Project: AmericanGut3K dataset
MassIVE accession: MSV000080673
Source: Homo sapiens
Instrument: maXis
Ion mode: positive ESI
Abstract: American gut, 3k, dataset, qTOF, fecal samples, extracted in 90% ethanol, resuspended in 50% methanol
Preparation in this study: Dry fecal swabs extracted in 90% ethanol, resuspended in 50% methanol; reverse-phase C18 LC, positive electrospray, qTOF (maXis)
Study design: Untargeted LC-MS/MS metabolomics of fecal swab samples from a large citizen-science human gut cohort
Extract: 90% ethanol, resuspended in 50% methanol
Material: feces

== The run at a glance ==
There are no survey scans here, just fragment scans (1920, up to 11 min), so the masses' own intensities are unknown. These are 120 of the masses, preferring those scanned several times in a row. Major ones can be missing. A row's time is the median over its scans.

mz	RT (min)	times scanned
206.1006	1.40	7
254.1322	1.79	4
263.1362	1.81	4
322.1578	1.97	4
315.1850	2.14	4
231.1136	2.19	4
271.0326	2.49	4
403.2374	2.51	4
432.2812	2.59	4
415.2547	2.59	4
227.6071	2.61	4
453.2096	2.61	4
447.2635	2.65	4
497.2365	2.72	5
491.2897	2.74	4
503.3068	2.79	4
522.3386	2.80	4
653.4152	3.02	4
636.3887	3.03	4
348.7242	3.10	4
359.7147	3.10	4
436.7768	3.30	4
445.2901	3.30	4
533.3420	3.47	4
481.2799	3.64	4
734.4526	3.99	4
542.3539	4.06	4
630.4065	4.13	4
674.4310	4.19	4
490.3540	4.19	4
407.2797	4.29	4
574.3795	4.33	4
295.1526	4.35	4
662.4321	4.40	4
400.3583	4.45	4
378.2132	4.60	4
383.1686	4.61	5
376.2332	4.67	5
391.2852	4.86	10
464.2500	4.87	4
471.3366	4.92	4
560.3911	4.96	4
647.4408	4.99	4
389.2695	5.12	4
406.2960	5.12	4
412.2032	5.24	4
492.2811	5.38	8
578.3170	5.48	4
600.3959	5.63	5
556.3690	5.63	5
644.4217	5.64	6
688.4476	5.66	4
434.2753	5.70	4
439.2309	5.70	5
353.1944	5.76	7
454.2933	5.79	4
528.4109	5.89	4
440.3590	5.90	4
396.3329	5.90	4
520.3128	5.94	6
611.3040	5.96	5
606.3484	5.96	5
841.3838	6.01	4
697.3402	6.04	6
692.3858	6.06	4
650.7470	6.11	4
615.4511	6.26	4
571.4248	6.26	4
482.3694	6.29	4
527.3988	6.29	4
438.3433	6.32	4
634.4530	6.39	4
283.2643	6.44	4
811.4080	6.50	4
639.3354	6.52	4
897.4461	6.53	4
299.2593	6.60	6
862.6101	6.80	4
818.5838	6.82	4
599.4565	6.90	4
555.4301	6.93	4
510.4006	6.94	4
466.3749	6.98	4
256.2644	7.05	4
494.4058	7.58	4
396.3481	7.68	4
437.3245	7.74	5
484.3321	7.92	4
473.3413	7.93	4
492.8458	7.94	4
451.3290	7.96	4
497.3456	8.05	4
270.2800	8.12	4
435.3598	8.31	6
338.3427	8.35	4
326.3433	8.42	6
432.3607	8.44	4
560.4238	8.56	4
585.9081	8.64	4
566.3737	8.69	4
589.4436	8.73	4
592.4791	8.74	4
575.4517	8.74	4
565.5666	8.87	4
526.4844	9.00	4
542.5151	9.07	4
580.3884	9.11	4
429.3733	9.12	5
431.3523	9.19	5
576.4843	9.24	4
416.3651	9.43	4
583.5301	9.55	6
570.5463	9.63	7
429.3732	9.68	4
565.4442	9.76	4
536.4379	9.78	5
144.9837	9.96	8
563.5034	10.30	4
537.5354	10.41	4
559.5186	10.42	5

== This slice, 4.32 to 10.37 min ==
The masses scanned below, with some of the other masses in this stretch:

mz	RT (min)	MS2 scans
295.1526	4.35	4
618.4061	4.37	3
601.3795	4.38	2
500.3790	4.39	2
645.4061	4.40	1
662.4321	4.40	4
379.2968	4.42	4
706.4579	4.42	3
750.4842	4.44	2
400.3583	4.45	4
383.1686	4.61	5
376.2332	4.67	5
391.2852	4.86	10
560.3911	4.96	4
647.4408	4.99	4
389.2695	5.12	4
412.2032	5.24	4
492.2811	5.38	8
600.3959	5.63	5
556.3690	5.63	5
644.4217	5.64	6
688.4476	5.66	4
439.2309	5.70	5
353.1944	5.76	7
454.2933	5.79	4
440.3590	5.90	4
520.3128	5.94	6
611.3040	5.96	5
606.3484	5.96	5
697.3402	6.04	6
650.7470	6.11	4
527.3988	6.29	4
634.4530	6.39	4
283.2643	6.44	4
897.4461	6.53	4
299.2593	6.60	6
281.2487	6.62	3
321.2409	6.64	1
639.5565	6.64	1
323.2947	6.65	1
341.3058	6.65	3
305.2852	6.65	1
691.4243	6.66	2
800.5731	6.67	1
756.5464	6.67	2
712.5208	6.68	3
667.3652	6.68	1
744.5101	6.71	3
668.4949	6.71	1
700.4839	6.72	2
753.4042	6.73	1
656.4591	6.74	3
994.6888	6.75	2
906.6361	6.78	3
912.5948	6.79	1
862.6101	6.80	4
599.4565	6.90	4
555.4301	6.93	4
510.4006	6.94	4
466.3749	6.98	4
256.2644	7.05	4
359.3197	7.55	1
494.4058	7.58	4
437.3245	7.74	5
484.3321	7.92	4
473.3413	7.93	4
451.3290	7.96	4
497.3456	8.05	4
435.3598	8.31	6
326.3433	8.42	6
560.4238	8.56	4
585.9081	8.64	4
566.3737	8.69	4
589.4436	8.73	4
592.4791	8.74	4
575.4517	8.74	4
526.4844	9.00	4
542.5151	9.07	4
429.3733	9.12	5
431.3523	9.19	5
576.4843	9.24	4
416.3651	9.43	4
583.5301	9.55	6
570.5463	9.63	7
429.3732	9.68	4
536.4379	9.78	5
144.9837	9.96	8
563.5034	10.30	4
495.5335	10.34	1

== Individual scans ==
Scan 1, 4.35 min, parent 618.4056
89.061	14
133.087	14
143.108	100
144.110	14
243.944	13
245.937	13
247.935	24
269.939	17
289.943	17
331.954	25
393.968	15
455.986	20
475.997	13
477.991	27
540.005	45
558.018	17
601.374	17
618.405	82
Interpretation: The ion is C28H60NO13+. A better scan would help confirm this. Some main peaks are unassigned, so the spectrum may be mixed.

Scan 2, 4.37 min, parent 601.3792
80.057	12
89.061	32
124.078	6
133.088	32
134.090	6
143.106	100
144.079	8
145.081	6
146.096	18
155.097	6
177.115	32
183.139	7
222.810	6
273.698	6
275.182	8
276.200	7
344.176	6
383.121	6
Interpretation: Ion formula probably C28H57O13+. A better scan would help confirm this. Some main peaks are unassigned, so the spectrum may be mixed.

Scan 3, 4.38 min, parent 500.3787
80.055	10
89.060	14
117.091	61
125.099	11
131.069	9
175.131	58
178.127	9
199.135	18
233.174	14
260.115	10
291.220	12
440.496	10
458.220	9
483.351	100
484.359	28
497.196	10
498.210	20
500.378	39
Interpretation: [M+NH4]+ of C24H50O9; best candidate, uncertain: PPG (8), CC(O)COC(C)COC(C)COC(C)COC(C)COC(C)COC(C)COC(C)CO. Confidence 0.52.
Chance of each structure for C24H50O9 [M+NH4]+:
PPG (8), CC(O)COC(C)COC(C)COC(C)COC(C)COC(C)COC(C)COC(C)CO, p=0.52
other, p=0.48
Fragment ions:
m/z 89.060 C4H9O2+
m/z 117.091 C6H13O2+
m/z 199.135 C14H17N+•
m/z 233.174 C12H25O4+
m/z 483.351 C24H51O9+ loss of NH3
m/z 500.378 C24H54NO9+ (precursor)

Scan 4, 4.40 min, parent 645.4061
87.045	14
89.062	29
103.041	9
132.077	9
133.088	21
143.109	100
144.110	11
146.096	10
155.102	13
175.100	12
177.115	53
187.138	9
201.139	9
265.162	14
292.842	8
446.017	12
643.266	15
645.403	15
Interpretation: The ion is C30H61O14+. Some main peaks are unassigned, so the spectrum may be mixed.

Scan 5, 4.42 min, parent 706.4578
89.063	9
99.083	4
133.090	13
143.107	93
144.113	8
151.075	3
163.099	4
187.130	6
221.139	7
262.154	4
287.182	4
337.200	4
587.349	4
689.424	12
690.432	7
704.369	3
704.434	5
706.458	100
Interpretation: Ion formula probably C32H68NO15+. A better scan would help confirm this. Confidence 0.82.
Fragment ions:
m/z 143.107 C8H15O2+
m/z 337.200 C19H29O5+
m/z 706.458 C32H68NO15+ (precursor)

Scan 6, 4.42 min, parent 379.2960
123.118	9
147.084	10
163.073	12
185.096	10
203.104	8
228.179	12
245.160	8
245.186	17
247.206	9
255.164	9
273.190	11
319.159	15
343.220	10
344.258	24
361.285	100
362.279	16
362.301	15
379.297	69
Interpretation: Ion formula probably C22H39N2O3+. Confidence 0.66.
Fragment ions:
m/z 185.096 C13H13O+
m/z 245.186 C12H25N2O3+ loss of C10H14
m/z 247.206 C17H27O+ loss of C5H12N2O2
m/z 344.258 C22H34NO2+ loss of H2O + NH3
m/z 361.285 C22H37N2O2+ loss of H2O
m/z 379.297 C22H39N2O3+ (precursor)

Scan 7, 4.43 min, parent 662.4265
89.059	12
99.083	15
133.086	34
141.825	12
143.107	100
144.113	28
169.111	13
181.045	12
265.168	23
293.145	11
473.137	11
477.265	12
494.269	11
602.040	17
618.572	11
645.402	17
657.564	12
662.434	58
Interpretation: Low-mass fragments fit 143.107 C8H15O2+, 89.059 C4H9O2+.

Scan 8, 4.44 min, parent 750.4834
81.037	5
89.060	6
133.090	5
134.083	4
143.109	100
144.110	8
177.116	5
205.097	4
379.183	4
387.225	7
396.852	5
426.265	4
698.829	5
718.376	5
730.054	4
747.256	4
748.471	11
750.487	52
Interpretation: Ion formula probably C34H72NO16+. A better scan would help confirm this. Some main peaks are unassigned, so the spectrum may be mixed.

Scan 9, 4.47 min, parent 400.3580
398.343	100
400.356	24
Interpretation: The ion is C27H46NO+. A better scan would help confirm this.

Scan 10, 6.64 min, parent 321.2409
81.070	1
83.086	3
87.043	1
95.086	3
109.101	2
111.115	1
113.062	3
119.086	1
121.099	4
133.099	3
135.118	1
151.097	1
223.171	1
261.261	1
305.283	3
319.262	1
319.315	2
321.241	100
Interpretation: Ion formula probably C20H33O3+. A better scan would help confirm this.

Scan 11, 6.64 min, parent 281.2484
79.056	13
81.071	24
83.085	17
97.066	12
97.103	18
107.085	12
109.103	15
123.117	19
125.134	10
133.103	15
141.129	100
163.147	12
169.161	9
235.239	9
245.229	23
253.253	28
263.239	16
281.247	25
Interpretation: The ion is C18H33O2+. A better scan would help confirm this.

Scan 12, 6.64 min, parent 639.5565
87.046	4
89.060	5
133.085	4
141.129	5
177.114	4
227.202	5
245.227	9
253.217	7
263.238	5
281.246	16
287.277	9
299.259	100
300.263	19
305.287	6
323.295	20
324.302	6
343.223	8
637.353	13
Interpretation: Ion formula probably C39H75O6+. A better scan would help confirm this. Confidence 0.71.
Fragment ions:
m/z 245.227 C18H29+
m/z 253.217 C16H29O2+
m/z 263.238 C18H31O+
m/z 281.246 C18H33O2+
m/z 299.259 C18H35O3+
m/z 323.295 C21H39O2+

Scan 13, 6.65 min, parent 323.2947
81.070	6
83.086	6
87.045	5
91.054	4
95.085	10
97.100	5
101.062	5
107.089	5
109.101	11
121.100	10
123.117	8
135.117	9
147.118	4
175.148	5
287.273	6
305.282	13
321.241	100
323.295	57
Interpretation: The ion is C21H39O2+. A better scan would help confirm this.

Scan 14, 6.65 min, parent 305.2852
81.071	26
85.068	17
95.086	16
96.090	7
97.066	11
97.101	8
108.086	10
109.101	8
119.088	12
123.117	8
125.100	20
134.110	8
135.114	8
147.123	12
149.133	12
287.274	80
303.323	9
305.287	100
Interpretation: Precursor loses H2O to 287.274. Ranked ion formulas (unconfirmed): C21H37O+ 0.84. Assuming C21H37O+: peaks explained: 287.274 C21H35+, 149.133 C11H17+, 123.117 C9H15+, 109.101 C8H13+, 97.101 C7H13+, 95.086 C7H11+, 81.071 C6H9+.

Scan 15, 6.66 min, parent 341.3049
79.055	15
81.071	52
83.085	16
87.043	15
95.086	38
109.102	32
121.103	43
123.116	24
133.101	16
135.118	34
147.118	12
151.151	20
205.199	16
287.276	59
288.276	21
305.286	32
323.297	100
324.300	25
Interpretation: The ion is C21H41O3+. A better scan would help confirm this.

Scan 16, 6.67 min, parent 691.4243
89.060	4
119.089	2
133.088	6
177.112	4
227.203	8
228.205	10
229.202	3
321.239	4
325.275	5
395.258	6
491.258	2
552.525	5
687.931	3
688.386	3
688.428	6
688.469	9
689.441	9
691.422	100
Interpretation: Ion formula probably C33H64NaO13+. Another ion of the same compound would help confirm this.

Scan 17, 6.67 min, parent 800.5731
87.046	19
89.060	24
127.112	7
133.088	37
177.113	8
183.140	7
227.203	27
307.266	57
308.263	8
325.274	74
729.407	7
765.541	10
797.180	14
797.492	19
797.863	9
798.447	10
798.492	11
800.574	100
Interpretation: Ion formula probably C48H79O9+. The selected precursor is its M+1 isotope peak.

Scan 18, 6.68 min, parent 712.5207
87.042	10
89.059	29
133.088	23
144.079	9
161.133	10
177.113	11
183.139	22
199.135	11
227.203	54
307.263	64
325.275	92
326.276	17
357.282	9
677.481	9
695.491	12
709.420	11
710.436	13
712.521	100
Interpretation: Ion formula probably C36H74NO12+. Confidence 0.74.
Fragment ions:
m/z 89.059 C4H9O2+
m/z 161.133 C12H17+
m/z 199.135 C14H17N+•
m/z 307.263 C20H35O2+
m/z 677.481 C36H69O11+ loss of H2O + NH3
m/z 695.491 C36H71O12+ loss of NH3
m/z 712.521 C36H74NO12+ (precursor)

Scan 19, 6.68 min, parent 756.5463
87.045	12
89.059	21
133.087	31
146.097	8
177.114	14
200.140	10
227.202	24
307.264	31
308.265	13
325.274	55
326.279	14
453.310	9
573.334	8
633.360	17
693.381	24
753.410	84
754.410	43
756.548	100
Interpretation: C38H78NO13+; most likely C38H74O13 as [M+NH4]+. No structure assigned.

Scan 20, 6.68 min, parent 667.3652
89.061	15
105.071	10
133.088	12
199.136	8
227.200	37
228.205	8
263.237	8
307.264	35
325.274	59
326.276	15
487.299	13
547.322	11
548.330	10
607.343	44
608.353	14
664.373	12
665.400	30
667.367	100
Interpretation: Precursor loses C2H4O2 to 607.343, C6H12O6 to 487.299.

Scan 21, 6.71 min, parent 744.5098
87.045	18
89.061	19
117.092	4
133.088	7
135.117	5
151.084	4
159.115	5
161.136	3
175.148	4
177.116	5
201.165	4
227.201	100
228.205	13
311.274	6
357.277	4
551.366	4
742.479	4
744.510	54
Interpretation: Tentatively CCCCCCCCCCCC(=O)OCCOCCOCCOCCOCCOCCOCCOCCOCCOCCOCCOC(C)=O or a related isomer (C36H70O14, [M+NH4]+). Confidence 0.67. Class: Fatty Acyls.
Fragment ions:
m/z 87.045 C4H7O2+
m/z 89.061 C4H9O2+
m/z 135.117 C10H15+
m/z 227.201 C14H27O2+
m/z 311.274 C23H35+
m/z 744.510 C36H74NO14+ (precursor)

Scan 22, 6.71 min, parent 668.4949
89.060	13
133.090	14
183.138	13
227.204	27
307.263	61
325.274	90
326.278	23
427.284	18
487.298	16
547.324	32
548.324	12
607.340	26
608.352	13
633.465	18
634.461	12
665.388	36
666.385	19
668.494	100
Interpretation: Ion formula probably C34H70NO11+. The call may need more than this one scan.

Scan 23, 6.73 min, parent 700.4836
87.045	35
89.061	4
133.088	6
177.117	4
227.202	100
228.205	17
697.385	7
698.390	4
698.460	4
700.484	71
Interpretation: The ion is C34H70NO13+. A better scan would help confirm this.

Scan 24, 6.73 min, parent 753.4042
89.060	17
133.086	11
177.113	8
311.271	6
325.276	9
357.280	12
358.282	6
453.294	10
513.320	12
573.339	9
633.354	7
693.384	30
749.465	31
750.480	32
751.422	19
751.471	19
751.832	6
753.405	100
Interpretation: Precursor loses C2H4O2 to 693.384, C6H12O6 to 573.339. Low-mass fragments fit 89.060 C4H9O2+.

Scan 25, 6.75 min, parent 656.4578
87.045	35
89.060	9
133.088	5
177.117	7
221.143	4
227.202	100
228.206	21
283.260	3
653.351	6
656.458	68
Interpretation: The ion is C32H66NO12+. A better scan would help confirm this.

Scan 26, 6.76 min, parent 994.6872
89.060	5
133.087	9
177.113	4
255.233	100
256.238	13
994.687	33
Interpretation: Tentatively CCCCCCCCCCCCCC(=O)OCCOCCOCCOCCOCCOCCOCCOCCOCCOCCOCCOCCOCCOCCOCCOCCOCCO or a related isomer (C48H96O19, [M+NH4]+). Confidence 0.66.
Fragment ions:
m/z 89.060 C4H9O2+
m/z 255.233 C16H31O2+
m/z 994.687 C48H100NO19+ (precursor)

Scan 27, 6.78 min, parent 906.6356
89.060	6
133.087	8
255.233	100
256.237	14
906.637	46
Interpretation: Ion formula probably C62H84NO4+. Another ion of the same compound would help confirm this.

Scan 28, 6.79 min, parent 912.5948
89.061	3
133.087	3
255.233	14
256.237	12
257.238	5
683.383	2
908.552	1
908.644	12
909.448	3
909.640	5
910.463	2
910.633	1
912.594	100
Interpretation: Ion formula probably C49H87NO12P+. A better scan would help confirm this.

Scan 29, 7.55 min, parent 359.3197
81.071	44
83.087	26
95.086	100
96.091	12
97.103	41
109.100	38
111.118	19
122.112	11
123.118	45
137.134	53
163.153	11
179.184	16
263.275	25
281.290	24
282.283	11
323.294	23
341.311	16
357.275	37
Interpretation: No confident match or formula.

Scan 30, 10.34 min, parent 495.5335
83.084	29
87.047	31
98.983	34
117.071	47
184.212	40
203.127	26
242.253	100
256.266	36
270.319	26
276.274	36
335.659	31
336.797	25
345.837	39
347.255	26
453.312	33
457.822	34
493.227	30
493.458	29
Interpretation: Low-mass fragments fit 117.071 C9H9+, 83.084 C6H11+.

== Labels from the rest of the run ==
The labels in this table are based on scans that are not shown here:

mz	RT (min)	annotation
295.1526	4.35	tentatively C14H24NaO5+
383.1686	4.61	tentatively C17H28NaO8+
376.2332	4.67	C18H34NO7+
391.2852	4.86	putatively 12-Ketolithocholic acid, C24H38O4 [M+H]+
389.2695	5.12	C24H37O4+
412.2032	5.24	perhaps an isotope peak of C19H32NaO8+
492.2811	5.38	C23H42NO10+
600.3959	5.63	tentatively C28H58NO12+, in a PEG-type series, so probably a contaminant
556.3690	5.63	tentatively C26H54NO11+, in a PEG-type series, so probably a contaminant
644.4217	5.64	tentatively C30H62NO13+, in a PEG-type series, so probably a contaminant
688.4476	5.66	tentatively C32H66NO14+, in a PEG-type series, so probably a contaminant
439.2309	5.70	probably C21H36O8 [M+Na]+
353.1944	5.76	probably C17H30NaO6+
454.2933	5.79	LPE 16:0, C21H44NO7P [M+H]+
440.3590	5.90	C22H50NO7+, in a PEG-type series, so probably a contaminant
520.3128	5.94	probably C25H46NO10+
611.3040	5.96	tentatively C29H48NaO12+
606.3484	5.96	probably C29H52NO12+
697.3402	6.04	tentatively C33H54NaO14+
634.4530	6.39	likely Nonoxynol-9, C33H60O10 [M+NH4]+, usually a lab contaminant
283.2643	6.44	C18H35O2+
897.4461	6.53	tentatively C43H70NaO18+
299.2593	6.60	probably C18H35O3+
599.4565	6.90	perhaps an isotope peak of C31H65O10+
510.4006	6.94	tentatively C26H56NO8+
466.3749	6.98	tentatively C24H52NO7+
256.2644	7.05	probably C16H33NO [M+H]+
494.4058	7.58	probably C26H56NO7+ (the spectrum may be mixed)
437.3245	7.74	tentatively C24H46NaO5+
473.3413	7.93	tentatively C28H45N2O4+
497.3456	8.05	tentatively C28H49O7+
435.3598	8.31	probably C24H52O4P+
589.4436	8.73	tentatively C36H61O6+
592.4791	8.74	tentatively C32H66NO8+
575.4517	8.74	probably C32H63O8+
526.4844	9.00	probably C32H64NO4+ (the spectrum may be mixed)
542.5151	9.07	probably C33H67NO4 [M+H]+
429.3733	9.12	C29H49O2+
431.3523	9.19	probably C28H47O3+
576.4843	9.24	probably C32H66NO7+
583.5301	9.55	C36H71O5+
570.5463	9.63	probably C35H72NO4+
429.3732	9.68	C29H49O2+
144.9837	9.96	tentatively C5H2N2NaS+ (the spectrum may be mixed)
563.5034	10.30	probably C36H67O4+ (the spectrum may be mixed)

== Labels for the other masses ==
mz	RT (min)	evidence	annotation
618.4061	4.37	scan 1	probably C28H60NO13+ (the spectrum may be mixed), in a PEG-type series, so probably a contaminant
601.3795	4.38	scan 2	tentatively C28H57O13+ (the spectrum may be mixed), in a PEG-type series, so probably a contaminant
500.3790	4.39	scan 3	tentatively PPG (8), C24H50O9 [M+NH4]+, usually a lab contaminant
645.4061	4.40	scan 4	probably C30H61O14+ (the spectrum may be mixed), in a PEG-type series, so probably a contaminant
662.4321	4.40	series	probably an ethoxylated polymer, in a series with steps of C2H4O
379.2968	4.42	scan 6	tentatively C22H39N2O3+
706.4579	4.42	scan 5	tentatively C32H68NO15+, in a PEG-type series, so probably a contaminant
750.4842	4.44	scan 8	tentatively C34H72NO16+ (the spectrum may be mixed), in a PEG-type series, so probably a contaminant
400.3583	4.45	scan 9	probably C27H46NO+
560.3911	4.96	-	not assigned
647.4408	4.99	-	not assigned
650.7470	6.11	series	probably an ethoxylated polymer, in a series with steps of C2H4O
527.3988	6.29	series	probably an ethoxylated polymer, in a series with steps of C2H4O
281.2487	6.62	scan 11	probably C18H33O2+
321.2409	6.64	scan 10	tentatively C20H33O3+
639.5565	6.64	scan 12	tentatively C39H75O6+
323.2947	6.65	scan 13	probably C21H39O2+
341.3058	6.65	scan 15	probably C21H41O3+
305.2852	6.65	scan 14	not assigned
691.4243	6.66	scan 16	tentatively C33H64NaO13+
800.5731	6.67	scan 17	perhaps an isotope peak of C48H79O9+
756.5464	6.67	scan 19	probably C38H74O13 [M+NH4]+
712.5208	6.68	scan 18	tentatively C36H74NO12+
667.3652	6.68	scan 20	not assigned
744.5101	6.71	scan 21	tentatively CCCCCCCCCCCC(=O)OCCOCCOCCOCCOCCOCCOCCOCCOCCOCCOCCOC(C)=O or an isomer, C36H70O14 [M+NH4]+, usually a lab contaminant
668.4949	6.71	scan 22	tentatively C34H70NO11+
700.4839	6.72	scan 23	probably C34H70NO13+
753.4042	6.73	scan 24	not assigned
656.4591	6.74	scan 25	probably C32H66NO12+
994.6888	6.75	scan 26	tentatively CCCCCCCCCCCCCC(=O)OCCOCCOCCOCCOCCOCCOCCOCCOCCOCCOCCOCCOCCOCCOCCOCCOCCO or an isomer, C48H96O19 [M+NH4]+, usually a lab contaminant
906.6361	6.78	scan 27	tentatively C62H84NO4+
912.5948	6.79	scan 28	tentatively C49H87NO12P+
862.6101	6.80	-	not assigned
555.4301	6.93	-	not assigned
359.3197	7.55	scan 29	not assigned
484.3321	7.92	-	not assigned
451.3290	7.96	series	probably an ethoxylated polymer, in a series with steps of C2H4O
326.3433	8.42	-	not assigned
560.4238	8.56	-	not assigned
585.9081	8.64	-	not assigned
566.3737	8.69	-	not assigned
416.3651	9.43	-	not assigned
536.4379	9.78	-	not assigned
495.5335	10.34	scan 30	not assigned